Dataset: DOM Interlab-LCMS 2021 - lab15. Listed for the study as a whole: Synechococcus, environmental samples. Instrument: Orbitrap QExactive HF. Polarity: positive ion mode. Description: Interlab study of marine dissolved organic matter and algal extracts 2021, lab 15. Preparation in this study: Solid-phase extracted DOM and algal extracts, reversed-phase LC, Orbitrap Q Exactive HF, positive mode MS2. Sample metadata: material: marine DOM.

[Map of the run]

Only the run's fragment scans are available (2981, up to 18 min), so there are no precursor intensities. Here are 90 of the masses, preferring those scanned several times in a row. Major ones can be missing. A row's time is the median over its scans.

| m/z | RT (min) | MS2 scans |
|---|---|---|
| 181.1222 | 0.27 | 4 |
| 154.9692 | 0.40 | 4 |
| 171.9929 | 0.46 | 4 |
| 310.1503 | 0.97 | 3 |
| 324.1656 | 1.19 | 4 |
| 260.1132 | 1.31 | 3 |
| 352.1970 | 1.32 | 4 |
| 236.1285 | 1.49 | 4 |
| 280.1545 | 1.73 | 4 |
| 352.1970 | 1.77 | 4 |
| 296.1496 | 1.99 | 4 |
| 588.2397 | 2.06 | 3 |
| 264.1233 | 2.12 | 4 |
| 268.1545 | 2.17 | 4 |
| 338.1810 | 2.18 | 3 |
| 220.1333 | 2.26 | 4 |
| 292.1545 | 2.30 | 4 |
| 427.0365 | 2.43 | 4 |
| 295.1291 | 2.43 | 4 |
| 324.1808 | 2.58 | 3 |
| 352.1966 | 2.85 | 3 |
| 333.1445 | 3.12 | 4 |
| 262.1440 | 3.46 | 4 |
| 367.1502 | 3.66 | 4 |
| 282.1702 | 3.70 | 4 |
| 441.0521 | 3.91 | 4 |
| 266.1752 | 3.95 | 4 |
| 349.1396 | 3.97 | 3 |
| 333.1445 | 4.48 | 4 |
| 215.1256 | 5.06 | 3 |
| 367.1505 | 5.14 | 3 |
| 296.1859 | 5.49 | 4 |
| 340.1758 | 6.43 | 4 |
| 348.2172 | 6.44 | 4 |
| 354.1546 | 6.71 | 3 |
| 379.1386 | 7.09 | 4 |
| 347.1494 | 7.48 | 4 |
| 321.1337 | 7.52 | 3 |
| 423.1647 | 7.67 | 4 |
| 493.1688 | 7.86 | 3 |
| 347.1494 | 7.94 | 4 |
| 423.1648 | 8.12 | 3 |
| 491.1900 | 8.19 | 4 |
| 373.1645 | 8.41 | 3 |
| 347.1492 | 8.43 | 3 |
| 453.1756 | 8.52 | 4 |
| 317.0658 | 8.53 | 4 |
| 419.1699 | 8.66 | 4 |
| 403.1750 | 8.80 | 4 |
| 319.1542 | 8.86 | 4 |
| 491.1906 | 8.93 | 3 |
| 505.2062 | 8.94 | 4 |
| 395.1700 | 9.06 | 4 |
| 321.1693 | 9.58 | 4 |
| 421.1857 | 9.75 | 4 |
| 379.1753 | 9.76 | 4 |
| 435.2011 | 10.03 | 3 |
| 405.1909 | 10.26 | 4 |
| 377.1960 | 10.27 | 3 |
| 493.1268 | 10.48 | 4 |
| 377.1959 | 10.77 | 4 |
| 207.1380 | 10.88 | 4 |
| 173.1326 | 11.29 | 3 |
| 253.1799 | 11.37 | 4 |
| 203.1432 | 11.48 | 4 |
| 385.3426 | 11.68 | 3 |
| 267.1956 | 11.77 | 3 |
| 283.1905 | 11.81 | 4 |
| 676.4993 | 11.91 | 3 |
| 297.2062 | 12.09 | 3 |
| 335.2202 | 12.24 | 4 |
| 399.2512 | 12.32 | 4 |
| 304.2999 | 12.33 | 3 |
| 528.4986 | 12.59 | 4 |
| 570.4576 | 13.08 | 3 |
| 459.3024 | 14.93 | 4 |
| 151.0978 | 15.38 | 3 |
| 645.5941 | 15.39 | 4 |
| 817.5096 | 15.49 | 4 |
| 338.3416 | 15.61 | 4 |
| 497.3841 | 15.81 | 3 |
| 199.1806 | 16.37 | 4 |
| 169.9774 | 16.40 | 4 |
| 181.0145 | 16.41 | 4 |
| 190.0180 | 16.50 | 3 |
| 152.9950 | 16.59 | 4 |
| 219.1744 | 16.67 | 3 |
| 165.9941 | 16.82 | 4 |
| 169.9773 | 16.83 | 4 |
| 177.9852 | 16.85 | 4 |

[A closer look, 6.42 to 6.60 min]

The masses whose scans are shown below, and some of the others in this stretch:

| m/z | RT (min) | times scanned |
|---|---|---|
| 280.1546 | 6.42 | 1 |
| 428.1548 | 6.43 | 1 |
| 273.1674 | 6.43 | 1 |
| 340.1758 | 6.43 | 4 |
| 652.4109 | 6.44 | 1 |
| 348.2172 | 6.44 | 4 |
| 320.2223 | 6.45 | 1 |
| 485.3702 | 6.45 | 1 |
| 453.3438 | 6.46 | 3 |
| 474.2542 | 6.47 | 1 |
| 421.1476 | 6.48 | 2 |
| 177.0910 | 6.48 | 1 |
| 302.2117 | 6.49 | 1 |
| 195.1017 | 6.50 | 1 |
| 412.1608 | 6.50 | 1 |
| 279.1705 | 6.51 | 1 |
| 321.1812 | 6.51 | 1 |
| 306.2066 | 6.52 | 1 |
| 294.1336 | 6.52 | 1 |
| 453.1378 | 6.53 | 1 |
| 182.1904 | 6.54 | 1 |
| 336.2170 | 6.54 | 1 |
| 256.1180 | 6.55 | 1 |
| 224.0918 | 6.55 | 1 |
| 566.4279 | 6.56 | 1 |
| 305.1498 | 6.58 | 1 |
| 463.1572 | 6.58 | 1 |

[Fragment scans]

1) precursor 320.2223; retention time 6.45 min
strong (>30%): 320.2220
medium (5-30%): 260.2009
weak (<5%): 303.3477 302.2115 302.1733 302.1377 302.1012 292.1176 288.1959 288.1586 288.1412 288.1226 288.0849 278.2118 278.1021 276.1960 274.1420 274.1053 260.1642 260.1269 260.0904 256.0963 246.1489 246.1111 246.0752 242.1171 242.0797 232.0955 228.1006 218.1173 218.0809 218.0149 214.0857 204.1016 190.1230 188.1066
Best ion formula, uncertain: C19H30NO3+.

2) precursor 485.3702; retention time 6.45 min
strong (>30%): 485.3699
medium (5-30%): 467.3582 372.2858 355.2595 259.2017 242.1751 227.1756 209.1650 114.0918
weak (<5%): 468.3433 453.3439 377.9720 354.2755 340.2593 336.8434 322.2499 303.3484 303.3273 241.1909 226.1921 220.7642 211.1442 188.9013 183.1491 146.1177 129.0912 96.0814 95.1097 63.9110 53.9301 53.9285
C25H49N4O5+; most likely C25H48N4O5 as [M+H]+. No structure assigned. Estimated probability 0.98.
Ranked candidates for C25H48N4O5 [M+H]+:
COC(=O)CCCCCNC(=O)CCCCCNC(=O)CCCCCNC(=O)CCCCCN (in silico), p=0.21
other, p=0.79
Peak assignments:
485.3699 = C25H49N4O5+ precursor
468.3433 = C25H46N3O5+ loss of NH3
453.3439 = C24H45N4O4+ loss of CH4O
372.2858 = C19H38N3O4+ loss of C6H11NO
355.2595 = C19H35N2O4+ loss of C6H14N2O
354.2755 = C19H36N3O3+ loss of C6H13NO2
340.2593 = C18H34N3O3+ loss of C7H15NO2
322.2499 = C18H32N3O2+ loss of C7H17NO3
259.2017 = C13H27N2O3+
242.1751 = C13H24NO3+
241.1909 = C13H25N2O2+
227.1756 = C12H23N2O2+
226.1921 = C12H24N3O+
211.1442 = C11H19N2O2+
209.1650 = C12H21N2O+
183.1491 = C10H19N2O+
146.1177 = C7H16NO2+
129.0912 = C7H13O2+
114.0918 = C6H12NO+
96.0814 = C6H10N+

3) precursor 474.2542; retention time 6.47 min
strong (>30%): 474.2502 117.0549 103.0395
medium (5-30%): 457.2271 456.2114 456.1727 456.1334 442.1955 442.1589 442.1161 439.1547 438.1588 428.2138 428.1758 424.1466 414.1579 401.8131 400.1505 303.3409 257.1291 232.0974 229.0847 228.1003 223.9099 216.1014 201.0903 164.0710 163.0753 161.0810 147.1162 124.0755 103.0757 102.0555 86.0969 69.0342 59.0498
Best ion formula, uncertain: C19H40NO12+. Estimated probability 0.57.
Peak assignments:
428.2138 = C17H34NO11+ loss of C2H6O
232.0974 = C13H14NO3+
164.0710 = C9H10NO2+
163.0753 = C10H11O2+
161.0810 = C7H13O4+
124.0755 = C7H10NO+
117.0549 = C5H9O3+
103.0757 = C5H11O2+
103.0395 = C4H7O3+
102.0555 = C4H8NO2+
86.0969 = C5H12N+
69.0342 = C4H5O+
59.0498 = C3H7O+

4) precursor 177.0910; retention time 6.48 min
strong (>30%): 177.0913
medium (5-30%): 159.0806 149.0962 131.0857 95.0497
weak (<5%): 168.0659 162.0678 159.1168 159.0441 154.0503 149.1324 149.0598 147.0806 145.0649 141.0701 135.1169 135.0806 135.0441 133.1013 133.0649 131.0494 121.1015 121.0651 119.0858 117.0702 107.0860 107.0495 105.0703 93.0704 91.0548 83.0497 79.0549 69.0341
The ion is C11H13O2+. Estimated probability 1.00.
Peak assignments:
177.0913 = C11H13O2+ precursor
159.0806 = C11H11O+ loss of H2O
149.0962 = C10H13O+ loss of CO
149.0598 = C9H9O2+ loss of C2H4
145.0649 = C10H9O+ loss of CH4O
135.0806 = C9H11O+ loss of C2H2O
135.0441 = C8H7O2+ loss of C3H6
133.1013 = C10H13+ loss of CO2
133.0649 = C9H9O+ loss of C2H4O
131.0857 = C10H11+ loss of CH2O2
131.0494 = C9H7O+ loss of C2H6O
121.1015 = C9H13+ loss of C2O2
121.0651 = C8H9O+ loss of C3H4O
117.0702 = C9H9+ loss of C2H4O2
107.0860 = C8H11+ loss of C3H2O2
107.0495 = C7H7O+ loss of C4H6O
105.0703 = C8H9+ loss of C3H4O2
95.0497 = C6H7O+ loss of C5H6O
93.0704 = C7H9+ loss of C4H4O2
91.0548 = C7H7+ loss of C4H6O2
83.0497 = C5H7O+ loss of C6H6O
79.0549 = C6H7+ loss of C5H6O2

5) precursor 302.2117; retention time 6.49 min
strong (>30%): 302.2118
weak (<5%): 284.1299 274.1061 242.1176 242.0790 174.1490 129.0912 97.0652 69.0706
Best ion formula, uncertain: C19H28NO2+. This ion alone may not settle the call. Estimated probability 0.73.
Peak assignments:
302.2118 = C19H28NO2+ precursor
174.1490 = C9H20NO2+ loss of C10H8
129.0912 = C7H13O2+ loss of C12H15N
97.0652 = C6H9O+
69.0706 = C5H9+

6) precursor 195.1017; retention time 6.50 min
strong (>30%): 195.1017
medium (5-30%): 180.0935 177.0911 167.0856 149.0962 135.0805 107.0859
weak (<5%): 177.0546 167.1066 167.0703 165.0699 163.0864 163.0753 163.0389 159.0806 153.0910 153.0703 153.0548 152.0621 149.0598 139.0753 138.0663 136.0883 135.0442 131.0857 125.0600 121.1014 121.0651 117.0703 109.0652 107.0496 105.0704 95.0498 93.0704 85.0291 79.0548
The ion is C11H15O3+. Estimated probability 1.00.
Peak assignments:
195.1017 = C11H15O3+ precursor
177.0911 = C11H13O2+ loss of H2O
167.1066 = C10H15O2+ loss of CO
167.0703 = C9H11O3+ loss of C2H4
163.0753 = C10H11O2+ loss of CH4O
159.0806 = C11H11O+ loss of 2 H2O
153.0910 = C9H13O2+ loss of C2H2O
153.0548 = C8H9O3+ loss of C3H6
149.0962 = C10H13O+ loss of CH2O2
149.0598 = C9H9O2+ loss of C2H6O
139.0753 = C8H11O2+ loss of C3H4O
135.0805 = C9H11O+ loss of C2H4O2
135.0442 = C8H7O2+ loss of C3H8O
131.0857 = C10H11+ loss of CH2O2 + H2O
121.1014 = C9H13+ loss of C2H2O3
121.0651 = C8H9O+ loss of C3H6O2
117.0703 = C9H9+ loss of C2H6O3
109.0652 = C7H9O+ loss of C4H6O2
107.0859 = C8H11+ loss of C3H4O3
107.0496 = C7H7O+ loss of C4H8O2
105.0704 = C8H9+ loss of C3H6O3
95.0498 = C6H7O+ loss of C5H8O2
93.0704 = C7H9+ loss of C4H6O3
85.0291 = C4H5O2+ loss of C7H10O
79.0548 = C6H7+ loss of C5H8O3

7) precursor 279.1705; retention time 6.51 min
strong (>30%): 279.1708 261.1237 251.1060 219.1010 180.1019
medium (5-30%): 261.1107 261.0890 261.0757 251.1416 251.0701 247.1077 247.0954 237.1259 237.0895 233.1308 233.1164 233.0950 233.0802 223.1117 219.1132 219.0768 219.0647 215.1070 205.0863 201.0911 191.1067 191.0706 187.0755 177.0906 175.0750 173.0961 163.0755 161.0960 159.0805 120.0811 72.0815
Best ion formula, uncertain: C15H23N2O3+. The call may need more than this one scan.

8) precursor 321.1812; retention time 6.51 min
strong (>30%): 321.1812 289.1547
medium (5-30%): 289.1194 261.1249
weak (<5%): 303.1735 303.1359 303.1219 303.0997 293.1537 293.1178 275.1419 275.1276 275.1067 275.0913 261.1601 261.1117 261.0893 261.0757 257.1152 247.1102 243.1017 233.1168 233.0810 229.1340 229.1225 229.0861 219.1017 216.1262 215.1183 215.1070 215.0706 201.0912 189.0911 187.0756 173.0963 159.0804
Best ion formula, uncertain: C17H25N2O4+. A better scan would help confirm this. Estimated probability 0.73.
Peak assignments:
321.1812 = C17H25N2O4+ precursor
289.1547 = C16H21N2O3+ loss of CH4O
275.1276 = C16H19O4+ loss of CH6N2
261.1601 = C15H21N2O2+ loss of C2H4O2
261.1249 = C14H17N2O3+ loss of C3H8O
243.1017 = C15H15O3+
229.1340 = C14H17N2O+ loss of C3H8O3
229.1225 = C15H17O2+ loss of C2H8N2O2
229.0861 = C14H13O3+
219.1017 = C13H15O3+ loss of C4H10N2O
215.1183 = C13H15N2O+ loss of C4H10O3
215.1070 = C14H15O2+ loss of C3H10N2O2
201.0912 = C13H13O2+ loss of C4H12N2O2
189.0911 = C12H13O2+ loss of C5H12N2O2
173.0963 = C12H13O+ loss of C5H12N2O3

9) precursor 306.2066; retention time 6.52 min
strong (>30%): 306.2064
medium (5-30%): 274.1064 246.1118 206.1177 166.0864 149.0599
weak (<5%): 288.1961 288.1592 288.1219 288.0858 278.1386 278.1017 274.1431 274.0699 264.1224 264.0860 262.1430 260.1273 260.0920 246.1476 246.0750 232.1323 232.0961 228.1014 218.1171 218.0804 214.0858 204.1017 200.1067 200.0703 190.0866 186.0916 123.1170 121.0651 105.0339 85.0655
C18H28NO3+; most likely C18H27NO3 as [M+H]+. No structure assigned. Estimated probability 0.95.
Ranked candidates for C18H27NO3 [M+H]+:
CC1(C)CC(O)CC(C)(C)N1CCOC(=O)c1ccccc1 (in silico), p=0.13
other, p=0.87
Peak assignments:
306.2064 = C18H28NO3+ precursor
288.1961 = C18H26NO2+ loss of H2O
206.1177 = C12H16NO2+ loss of C6H12O
204.1017 = C12H14NO2+ loss of C6H14O
190.0866 = C11H12NO2+ loss of C7H16O
166.0864 = C9H12NO2+ loss of C9H16O
149.0599 = C9H9O2+ loss of C9H19NO
123.1170 = C9H15+ loss of C9H13NO3
121.0651 = C8H9O+ loss of C10H19NO2
105.0339 = C7H5O+
85.0655 = C5H9O+

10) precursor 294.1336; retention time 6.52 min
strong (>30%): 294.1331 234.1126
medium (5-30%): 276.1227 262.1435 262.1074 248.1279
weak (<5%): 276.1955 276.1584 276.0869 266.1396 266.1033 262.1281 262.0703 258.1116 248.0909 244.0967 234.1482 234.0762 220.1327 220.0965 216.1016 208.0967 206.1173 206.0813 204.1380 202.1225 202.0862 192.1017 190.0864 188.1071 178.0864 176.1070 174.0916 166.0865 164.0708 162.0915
C15H20NO5+; most likely C15H19NO5 as [M+H]+. No structure assigned. Estimated probability 0.73.
Peak assignments:
294.1331 = C15H20NO5+ precursor
262.1074 = C14H16NO4+ loss of CH4O
248.1279 = C14H18NO3+ loss of CH2O2
244.0967 = C14H14NO3+
234.1126 = C13H16NO3+ loss of C2H4O2
234.0762 = C12H12NO4+ loss of C3H8O
206.0813 = C11H12NO3+ loss of C4H8O2
202.1225 = C13H16NO+ loss of C2H4O4
190.0864 = C11H12NO2+ loss of C4H8O3
188.1071 = C12H14NO+ loss of C3H6O4
174.0916 = C11H12NO+ loss of C4H8O4

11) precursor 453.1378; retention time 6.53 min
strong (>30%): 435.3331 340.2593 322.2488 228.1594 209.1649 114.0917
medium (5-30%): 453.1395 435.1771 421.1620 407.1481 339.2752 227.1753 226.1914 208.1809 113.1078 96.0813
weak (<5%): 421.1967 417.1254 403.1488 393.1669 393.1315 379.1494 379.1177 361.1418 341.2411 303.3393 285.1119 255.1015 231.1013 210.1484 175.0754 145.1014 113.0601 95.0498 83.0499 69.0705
Fragments with one fitting formula: 114.0917 C6H12NO+, 113.1078 C6H13N2+, 96.0813 C6H10N+.

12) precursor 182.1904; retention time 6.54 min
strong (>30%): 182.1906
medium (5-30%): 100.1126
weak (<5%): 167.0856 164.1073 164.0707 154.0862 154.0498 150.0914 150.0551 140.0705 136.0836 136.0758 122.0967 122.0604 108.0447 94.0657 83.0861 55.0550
The ion is C12H24N+.

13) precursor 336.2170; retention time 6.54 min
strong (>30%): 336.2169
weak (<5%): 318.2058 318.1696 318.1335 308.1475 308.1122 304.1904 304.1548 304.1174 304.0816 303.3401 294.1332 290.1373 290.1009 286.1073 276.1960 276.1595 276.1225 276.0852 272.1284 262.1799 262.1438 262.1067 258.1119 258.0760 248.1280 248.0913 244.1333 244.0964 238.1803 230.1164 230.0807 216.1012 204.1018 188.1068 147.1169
Best ion formula, uncertain: C19H30NO4+. A better scan would help confirm this.

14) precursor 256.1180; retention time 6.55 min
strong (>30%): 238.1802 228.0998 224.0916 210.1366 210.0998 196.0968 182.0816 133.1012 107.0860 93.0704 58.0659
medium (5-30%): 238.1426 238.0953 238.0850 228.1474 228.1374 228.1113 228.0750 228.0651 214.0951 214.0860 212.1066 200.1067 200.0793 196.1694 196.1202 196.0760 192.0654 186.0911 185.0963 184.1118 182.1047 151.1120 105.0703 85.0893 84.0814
Best ion formula, uncertain: C12H18NO5+.

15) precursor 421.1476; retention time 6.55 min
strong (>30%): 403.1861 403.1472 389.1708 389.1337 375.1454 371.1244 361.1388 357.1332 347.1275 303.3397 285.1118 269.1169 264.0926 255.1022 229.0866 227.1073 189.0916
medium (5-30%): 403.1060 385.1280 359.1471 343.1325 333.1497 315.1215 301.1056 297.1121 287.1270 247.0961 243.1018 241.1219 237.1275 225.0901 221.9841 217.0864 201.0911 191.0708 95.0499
Precursor loses 2 H2O to 385.1280, CH2O2 + H2O to 357.1332. Fragments with one fitting formula: 95.0499 C6H7O+.

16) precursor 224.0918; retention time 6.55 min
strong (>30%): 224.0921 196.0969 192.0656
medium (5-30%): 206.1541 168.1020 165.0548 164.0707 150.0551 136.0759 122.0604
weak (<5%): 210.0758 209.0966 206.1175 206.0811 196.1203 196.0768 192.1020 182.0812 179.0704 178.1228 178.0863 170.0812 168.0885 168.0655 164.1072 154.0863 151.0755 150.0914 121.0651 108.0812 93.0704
The ion is C11H14NO4+. Estimated probability 1.00.
Peak assignments:
224.0921 = C11H14NO4+ precursor
196.0969 = C10H14NO3+ loss of CO
192.0656 = C10H10NO3+ loss of CH4O
182.0812 = C9H12NO3+ loss of C2H2O
179.0704 = C10H11O3+ loss of CH3NO
168.1020 = C9H14NO2+ loss of C2O2
165.0548 = C9H9O3+ loss of C2H5NO
164.0707 = C9H10NO2+ loss of C2H4O2
151.0755 = C9H11O2+ loss of C2H3NO2
150.0551 = C8H8NO2+ loss of C3H6O2
136.0759 = C8H10NO+ loss of C3H4O3
122.0604 = C7H8NO+ loss of C4H6O3
121.0651 = C8H9O+ loss of C3H5NO3
93.0704 = C7H9+ loss of C4H5NO4

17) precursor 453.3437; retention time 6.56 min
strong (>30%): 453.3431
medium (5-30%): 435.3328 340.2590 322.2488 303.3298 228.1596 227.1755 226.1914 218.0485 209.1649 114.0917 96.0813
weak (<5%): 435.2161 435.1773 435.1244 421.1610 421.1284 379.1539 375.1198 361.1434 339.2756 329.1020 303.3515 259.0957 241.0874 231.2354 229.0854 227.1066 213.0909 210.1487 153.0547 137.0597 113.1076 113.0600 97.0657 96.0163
The ion is C24H45N4O4+. Estimated probability 0.99.
Peak assignments:
453.3431 = C24H45N4O4+ precursor
435.3328 = C24H43N4O3+ loss of H2O
339.2756 = C18H35N4O2+ loss of C6H10O2
322.2488 = C18H32N3O2+ loss of C6H13NO2
241.0874 = C15H13O3+
228.1596 = C12H22NO3+
227.1755 = C12H23N2O2+
226.1914 = C12H24N3O+
213.0909 = C14H13O2+
209.1649 = C12H21N2O+
153.0547 = C8H9O3+
137.0597 = C8H9O2+
114.0917 = C6H12NO+
113.1076 = C6H13N2+
113.0600 = C6H9O2+
97.0657 = C6H9O+
96.0813 = C6H10N+

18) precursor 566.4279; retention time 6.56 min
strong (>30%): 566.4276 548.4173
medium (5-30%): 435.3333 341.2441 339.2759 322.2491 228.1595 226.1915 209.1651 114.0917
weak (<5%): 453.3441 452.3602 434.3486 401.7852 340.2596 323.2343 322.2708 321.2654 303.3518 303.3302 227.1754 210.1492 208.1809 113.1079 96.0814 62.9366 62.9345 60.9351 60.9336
[M+H]+ of C30H55N5O5; best candidate, uncertain: O=C1CCCCCNC(=O)CCCCCNC(=O)CCCCCNC(=O)CCCCCNC(=O)CCCCCN1. Estimated probability 0.58.
Ranked candidates for C30H55N5O5 [M+H]+:
O=C1CCCCCNC(=O)CCCCCNC(=O)CCCCCNC(=O)CCCCCNC(=O)CCCCCN1, p=0.58
other, p=0.42
Peak assignments:
566.4276 = C30H56N5O5+ precursor
548.4173 = C30H54N5O4+ loss of H2O
453.3441 = C24H45N4O4+ loss of C6H11NO
452.3602 = C24H46N5O3+ loss of C6H10O2
435.3333 = C24H43N4O3+ loss of C6H13NO2
341.2441 = C18H33N2O4+
340.2596 = C18H34N3O3+
339.2759 = C18H35N4O2+
322.2491 = C18H32N3O2+
228.1595 = C12H22NO3+
227.1754 = C12H23N2O2+
226.1915 = C12H24N3O+
209.1651 = C12H21N2O+
208.1809 = C12H22N3+
114.0917 = C6H12NO+
113.1079 = C6H13N2+
96.0814 = C6H10N+

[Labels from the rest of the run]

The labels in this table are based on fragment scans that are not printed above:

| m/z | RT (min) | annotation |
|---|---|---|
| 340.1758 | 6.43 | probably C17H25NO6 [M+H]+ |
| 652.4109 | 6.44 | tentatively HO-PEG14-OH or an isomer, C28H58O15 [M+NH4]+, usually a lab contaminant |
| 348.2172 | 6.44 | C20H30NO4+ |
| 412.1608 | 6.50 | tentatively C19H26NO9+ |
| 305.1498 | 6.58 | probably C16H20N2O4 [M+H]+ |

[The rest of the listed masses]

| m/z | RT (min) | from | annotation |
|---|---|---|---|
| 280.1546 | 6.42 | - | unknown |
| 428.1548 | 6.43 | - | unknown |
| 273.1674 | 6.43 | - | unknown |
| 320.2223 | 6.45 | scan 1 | tentatively C19H30NO3+ |
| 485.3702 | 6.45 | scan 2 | probably C25H48N4O5 [M+H]+ |
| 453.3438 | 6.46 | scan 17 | C24H45N4O4+ |
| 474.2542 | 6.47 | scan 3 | tentatively C19H40NO12+ |
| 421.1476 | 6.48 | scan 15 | unknown |
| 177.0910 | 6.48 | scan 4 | C11H13O2+ |
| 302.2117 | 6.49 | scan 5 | tentatively C19H28NO2+ |
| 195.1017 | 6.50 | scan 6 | C11H15O3+ |
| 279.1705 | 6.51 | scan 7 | tentatively C15H23N2O3+ |
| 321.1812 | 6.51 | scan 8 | tentatively C17H25N2O4+ |
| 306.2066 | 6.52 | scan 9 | probably C18H27NO3 [M+H]+ |
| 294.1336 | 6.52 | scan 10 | probably C15H19NO5 [M+H]+ |
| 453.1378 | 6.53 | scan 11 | unknown |
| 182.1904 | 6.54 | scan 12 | probably C12H24N+ |
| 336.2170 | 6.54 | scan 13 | tentatively C19H30NO4+ |
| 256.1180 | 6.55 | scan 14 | tentatively C12H18NO5+ |
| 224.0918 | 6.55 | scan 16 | C11H14NO4+ |
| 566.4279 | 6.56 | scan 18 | tentatively O=C1CCCCCNC(=O)CCCCCNC(=O)CCCCCNC(=O)CCCCCNC(=O)CCCCCN1, C30H55N5O5 [M+H]+, usually a lab contaminant |
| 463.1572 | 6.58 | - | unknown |